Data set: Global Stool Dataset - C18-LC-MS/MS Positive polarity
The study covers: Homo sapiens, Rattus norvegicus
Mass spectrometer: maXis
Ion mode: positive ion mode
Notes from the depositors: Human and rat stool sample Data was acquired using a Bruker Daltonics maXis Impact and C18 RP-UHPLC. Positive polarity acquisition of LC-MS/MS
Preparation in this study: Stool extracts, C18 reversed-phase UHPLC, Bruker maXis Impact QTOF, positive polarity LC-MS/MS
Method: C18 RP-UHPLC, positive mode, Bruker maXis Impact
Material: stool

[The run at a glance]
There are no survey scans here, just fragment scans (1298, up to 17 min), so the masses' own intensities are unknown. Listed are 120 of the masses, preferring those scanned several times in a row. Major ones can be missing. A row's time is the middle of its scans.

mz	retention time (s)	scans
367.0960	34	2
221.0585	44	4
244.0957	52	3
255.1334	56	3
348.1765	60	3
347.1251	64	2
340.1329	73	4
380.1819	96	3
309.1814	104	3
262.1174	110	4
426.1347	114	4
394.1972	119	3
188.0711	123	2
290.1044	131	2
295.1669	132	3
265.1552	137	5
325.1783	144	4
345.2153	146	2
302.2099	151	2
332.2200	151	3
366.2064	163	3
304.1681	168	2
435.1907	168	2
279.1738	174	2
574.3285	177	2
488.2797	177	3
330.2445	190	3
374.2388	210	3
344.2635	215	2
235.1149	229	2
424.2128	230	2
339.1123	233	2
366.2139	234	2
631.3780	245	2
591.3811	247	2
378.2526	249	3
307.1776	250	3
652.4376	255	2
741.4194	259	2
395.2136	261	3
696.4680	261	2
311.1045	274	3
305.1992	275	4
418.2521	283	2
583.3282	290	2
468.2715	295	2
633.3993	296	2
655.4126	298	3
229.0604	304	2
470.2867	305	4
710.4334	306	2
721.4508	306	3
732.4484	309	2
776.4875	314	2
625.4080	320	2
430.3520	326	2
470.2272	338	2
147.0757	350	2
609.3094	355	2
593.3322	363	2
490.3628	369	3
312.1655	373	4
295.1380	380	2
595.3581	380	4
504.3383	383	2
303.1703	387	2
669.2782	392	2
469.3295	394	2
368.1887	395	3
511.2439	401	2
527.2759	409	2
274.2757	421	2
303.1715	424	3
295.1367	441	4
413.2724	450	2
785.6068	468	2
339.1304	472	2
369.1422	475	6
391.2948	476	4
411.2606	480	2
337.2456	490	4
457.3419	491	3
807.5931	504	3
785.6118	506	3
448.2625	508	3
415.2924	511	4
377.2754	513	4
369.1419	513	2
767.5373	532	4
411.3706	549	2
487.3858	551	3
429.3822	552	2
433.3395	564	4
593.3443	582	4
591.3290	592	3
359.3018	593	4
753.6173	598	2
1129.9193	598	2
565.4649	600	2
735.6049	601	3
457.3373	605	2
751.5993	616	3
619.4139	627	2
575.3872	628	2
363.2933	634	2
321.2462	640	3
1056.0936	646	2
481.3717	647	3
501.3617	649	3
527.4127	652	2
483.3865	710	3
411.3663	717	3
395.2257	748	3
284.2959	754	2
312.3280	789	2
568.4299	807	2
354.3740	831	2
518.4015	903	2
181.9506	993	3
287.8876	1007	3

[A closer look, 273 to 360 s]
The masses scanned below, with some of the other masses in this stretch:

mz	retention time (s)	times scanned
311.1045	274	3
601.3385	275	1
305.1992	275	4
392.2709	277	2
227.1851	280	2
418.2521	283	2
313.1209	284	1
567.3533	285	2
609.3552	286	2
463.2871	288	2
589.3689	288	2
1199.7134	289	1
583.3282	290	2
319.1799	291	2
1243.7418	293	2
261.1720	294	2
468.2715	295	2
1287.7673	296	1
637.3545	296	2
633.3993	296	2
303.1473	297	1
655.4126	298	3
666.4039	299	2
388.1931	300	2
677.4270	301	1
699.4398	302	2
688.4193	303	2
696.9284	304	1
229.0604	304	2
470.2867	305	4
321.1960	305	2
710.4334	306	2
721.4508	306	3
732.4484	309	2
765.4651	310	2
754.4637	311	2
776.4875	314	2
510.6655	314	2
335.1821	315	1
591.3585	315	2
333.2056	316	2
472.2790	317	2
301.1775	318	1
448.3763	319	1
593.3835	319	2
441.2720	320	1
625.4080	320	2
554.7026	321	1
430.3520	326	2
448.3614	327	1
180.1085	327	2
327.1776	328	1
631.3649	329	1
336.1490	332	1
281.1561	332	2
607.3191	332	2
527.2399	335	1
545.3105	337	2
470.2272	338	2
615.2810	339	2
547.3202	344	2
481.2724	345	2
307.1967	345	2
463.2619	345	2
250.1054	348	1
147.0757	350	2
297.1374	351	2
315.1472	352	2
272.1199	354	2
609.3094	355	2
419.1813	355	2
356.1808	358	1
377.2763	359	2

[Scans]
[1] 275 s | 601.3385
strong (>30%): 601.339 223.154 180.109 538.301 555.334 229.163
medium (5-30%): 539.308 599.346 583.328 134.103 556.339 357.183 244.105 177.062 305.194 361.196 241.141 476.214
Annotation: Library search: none. No formula scored well. Losses from the precursor: H2O to 583.328, CH2O2 to 555.334.

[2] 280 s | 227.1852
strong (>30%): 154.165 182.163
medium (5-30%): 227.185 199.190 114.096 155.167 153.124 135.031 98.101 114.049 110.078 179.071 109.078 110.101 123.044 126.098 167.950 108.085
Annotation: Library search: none. No formula scored well. Losses from the precursor: CO to 199.190, CH3NO to 182.163.

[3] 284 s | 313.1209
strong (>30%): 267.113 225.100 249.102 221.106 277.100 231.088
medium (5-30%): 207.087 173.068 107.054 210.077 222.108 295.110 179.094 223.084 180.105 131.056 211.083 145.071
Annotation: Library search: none. No formula scored well. Losses from the precursor: H2O to 295.110, 2 H2O to 277.100.

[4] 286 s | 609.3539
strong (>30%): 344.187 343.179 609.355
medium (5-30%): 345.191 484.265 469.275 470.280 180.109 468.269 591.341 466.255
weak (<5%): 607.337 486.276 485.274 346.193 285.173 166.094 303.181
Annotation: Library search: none. Tentative formulas, best first: C35H49N2O7+ 0.46.

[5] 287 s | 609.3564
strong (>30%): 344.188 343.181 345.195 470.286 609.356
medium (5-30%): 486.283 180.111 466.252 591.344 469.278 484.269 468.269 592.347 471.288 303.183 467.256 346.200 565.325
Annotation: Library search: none. Tentative formulas, best first: C32H53N2O7S+ 0.09. Losses from the precursor: H2O to 591.344.

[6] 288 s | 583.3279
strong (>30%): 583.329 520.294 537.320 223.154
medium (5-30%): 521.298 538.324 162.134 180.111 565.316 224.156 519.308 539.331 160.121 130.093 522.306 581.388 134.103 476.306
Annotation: C28H40FN10O3+ fits the precursor's mass; [M+H]+ of C28H39FN10O3. Structure not assigned.
Annotated peaks: 162.134 C5H16N5O+; 519.308 C27H36FN10+; 520.294 C27H35FN9O+; 537.320 C27H38FN10O+; 539.331 C27H40FN10O+; 565.316 C28H38FN10O2+; 583.329 C28H40FN10O3+ (precursor)

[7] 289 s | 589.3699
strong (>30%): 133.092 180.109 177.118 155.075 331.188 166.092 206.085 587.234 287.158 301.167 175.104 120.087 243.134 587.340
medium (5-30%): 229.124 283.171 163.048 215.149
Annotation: Best ion formula, uncertain: C30H49N6O6+. This ion alone may not settle the call. Confidence 0.55.
Annotated peaks: 215.149 C9H19N4O2+; 283.171 C8H23N6O5+

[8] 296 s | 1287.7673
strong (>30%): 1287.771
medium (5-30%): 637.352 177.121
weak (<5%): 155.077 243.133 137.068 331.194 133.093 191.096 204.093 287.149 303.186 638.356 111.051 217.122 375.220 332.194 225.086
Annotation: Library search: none. No formula scored well.

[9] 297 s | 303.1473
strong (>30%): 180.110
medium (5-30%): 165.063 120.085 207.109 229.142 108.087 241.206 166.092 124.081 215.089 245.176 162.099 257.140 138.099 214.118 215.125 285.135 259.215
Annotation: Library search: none. Tentative formulas, best first: C13H24N2O4P+ 0.18. Losses from the precursor: CH2O2 to 257.140.

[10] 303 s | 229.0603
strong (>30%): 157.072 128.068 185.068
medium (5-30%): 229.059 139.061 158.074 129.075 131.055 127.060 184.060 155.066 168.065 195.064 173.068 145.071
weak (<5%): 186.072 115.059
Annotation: Best ion formula, uncertain: C12H9N2O3+. This spectrum alone may not be enough to confirm it. Some main peaks are unassigned, so the spectrum may be mixed.

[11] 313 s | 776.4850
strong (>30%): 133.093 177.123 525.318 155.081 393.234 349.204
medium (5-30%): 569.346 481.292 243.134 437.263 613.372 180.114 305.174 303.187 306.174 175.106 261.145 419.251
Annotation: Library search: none. No formula scored well.

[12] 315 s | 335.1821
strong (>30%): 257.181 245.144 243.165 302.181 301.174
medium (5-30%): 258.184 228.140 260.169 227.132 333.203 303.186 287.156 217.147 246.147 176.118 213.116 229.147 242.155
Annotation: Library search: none. Tentative formulas, best first: C15H31N2O2S2+ 0.13.

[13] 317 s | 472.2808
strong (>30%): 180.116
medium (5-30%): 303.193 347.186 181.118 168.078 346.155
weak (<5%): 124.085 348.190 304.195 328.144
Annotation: Best ion formula, uncertain: C26H38N3O5+. This ion alone may not settle the call.

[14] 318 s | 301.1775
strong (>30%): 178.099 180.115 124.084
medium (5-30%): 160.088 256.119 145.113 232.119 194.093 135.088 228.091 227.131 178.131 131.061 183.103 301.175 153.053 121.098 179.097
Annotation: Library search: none. No formula scored well. Losses from the precursor: C2H7N to 256.119.

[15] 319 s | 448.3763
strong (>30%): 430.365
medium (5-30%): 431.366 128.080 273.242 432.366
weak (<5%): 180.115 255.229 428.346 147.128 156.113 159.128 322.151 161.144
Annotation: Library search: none. Tentative formulas, best first: C28H50NO3+ 0.92. Top candidate: [M+H]+ of C28H49NO3. If C28H50NO3+: peaks explained: 430.365 C28H48NO2+, 273.242 C16H33O3+, 255.229 C16H31O2+. Losses from the precursor: H2O to 430.365.

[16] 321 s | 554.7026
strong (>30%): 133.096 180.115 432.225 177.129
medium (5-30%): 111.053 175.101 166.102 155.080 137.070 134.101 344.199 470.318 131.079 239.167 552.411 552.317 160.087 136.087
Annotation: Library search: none. No formula scored well. Low-mass fragments fit 133.096 C5H13N2O2+.

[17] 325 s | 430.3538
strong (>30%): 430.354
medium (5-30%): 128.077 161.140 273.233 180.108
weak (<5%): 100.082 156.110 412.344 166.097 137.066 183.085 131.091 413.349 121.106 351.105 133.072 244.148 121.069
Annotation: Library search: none. No formula scored well. Losses from the precursor: H2O to 412.344. Low-mass fragments fit 161.140 C6H17N4O+.

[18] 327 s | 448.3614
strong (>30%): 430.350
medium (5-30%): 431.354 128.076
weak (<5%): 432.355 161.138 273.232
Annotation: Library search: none. Tentative formulas, best first: C24H50NO6+ 0.72. Top candidate: [M+H]+ of C24H49NO6. Losses from the precursor: H2O to 430.350.

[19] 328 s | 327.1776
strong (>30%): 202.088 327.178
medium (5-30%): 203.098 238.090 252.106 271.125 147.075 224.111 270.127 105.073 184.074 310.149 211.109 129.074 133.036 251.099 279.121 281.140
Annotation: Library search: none. No formula scored well. Losses from the precursor: NH3 to 310.149. Low-mass fragments fit 147.075 C5H11N2O3+.

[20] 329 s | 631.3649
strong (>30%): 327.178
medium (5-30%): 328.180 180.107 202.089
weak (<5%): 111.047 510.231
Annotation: Best ion formula, uncertain: C30H56NaO12+. Confidence 0.58.

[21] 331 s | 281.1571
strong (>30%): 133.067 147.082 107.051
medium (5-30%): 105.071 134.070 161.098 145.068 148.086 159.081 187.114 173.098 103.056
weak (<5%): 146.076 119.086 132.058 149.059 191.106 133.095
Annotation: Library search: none. Tentative formulas, best first: C16H25O2S+ 0.32.

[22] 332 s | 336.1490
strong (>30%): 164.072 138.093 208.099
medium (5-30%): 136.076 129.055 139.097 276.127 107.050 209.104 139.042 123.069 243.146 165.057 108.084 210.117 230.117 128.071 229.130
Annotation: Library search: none. No formula scored well. Low-mass fragments fit 136.076 C8H10NO+, 128.071 C6H10NO2+. Commonly read as 136.076 (tyrosine immonium), though other structures fit.

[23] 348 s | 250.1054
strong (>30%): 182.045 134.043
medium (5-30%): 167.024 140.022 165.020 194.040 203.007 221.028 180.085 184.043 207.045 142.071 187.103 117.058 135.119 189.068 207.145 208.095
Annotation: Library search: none. No formula scored well.

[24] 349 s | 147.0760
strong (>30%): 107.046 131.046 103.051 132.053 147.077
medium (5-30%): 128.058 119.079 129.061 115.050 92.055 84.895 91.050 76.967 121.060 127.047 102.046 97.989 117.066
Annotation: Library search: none. No formula scored well. Losses from the precursor: CH2O to 117.066, CH4O to 115.050.

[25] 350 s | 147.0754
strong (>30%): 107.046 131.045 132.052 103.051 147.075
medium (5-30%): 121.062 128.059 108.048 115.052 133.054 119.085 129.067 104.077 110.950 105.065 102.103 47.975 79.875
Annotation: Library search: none. No formula scored well. Low-mass fragments fit 105.065 C3H9N2O2+.

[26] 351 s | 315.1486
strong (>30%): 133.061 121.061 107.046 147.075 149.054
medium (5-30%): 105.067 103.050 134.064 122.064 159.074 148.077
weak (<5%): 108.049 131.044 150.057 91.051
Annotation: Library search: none. Tentative formulas, best first: C13H23N4O3S+ 0.12. Low-mass fragments fit 147.075 C5H11N2O3+.

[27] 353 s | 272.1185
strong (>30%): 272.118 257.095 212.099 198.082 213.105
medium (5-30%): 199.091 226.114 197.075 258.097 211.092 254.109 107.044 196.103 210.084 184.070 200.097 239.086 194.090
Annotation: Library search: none. Tentative formulas, best first: C15H15FN3O+ 0.12. Losses from the precursor: H2O to 254.109, CH2O2 to 226.114.

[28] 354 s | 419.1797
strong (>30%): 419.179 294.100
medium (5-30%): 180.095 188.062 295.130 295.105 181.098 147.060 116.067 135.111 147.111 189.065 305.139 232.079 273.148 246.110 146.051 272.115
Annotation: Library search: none. No formula scored well. Low-mass fragments fit 135.111 C5H15N2O2+.

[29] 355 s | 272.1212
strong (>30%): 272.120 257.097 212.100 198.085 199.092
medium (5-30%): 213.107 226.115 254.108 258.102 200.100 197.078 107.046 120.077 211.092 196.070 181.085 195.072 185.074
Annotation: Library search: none. No formula scored well. Losses from the precursor: CH2O2 to 226.115, C2H4O2 to 212.100.

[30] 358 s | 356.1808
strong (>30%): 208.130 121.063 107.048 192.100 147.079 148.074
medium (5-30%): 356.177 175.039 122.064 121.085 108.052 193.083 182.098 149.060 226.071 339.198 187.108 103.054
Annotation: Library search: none. Tentative formulas, best first: C16H26N3O6+ 0.16. Low-mass fragments fit 121.085 C5H13O3+, 103.054 C8H7+.

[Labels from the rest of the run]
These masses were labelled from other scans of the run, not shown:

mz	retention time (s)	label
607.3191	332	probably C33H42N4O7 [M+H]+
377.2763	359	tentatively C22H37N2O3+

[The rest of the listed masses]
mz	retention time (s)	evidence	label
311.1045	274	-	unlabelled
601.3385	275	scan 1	unlabelled
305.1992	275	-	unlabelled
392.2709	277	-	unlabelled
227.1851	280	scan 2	unlabelled
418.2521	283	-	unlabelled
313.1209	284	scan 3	unlabelled
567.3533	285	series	probably a PEG-type polymer or detergent, in a series 44.026 Da apart in neutral mass
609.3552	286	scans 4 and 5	unlabelled
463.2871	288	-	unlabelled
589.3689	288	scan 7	tentatively C30H49N6O6+
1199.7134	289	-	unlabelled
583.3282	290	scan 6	probably C28H39FN10O3 [M+H]+
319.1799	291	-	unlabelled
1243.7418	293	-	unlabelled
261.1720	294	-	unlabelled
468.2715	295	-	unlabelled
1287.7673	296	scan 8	unlabelled
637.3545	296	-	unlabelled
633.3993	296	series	probably a PEG-type polymer or detergent, in a series 44.026 Da apart in neutral mass
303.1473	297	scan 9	unlabelled
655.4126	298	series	probably a PEG-type polymer or detergent, in a series 44.026 Da apart in neutral mass
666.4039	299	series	probably a PEG-type polymer or detergent, in a series 44.026 Da apart in neutral mass
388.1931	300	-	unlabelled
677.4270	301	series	probably a PEG-type polymer or detergent, in a series 44.026 Da apart in neutral mass
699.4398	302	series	probably a PEG-type polymer or detergent, in a series 44.026 Da apart in neutral mass
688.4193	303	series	probably a PEG-type polymer or detergent, in a series 44.026 Da apart in neutral mass
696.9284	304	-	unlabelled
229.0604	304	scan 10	tentatively C12H9N2O3+ (the spectrum may be mixed)
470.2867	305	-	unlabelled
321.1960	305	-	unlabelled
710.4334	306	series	probably a PEG-type polymer or detergent, in a series 44.026 Da apart in neutral mass
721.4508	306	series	probably a PEG-type polymer or detergent, in a series 44.026 Da apart in neutral mass
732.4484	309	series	probably a PEG-type polymer or detergent, in a series 44.026 Da apart in neutral mass
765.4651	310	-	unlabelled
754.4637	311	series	probably a PEG-type polymer or detergent, in a series 44.026 Da apart in neutral mass
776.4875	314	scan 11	unlabelled
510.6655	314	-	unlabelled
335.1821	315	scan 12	unlabelled
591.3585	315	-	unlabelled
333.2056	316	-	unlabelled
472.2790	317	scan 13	tentatively C26H38N3O5+
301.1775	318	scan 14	unlabelled
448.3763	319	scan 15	unlabelled
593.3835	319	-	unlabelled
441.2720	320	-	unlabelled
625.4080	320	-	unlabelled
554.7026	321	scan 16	unlabelled
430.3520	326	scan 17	unlabelled
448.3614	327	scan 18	unlabelled
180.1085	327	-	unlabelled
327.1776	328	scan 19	unlabelled
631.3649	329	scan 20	tentatively C30H56NaO12+
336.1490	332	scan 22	unlabelled
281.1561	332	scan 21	unlabelled
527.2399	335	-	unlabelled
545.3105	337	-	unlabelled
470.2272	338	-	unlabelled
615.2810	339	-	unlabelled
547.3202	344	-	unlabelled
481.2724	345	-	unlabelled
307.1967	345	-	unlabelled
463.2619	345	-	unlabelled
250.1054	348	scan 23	unlabelled
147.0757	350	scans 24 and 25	unlabelled
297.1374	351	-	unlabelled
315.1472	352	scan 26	unlabelled
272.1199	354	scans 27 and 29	unlabelled
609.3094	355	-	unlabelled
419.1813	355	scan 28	unlabelled
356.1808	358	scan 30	unlabelled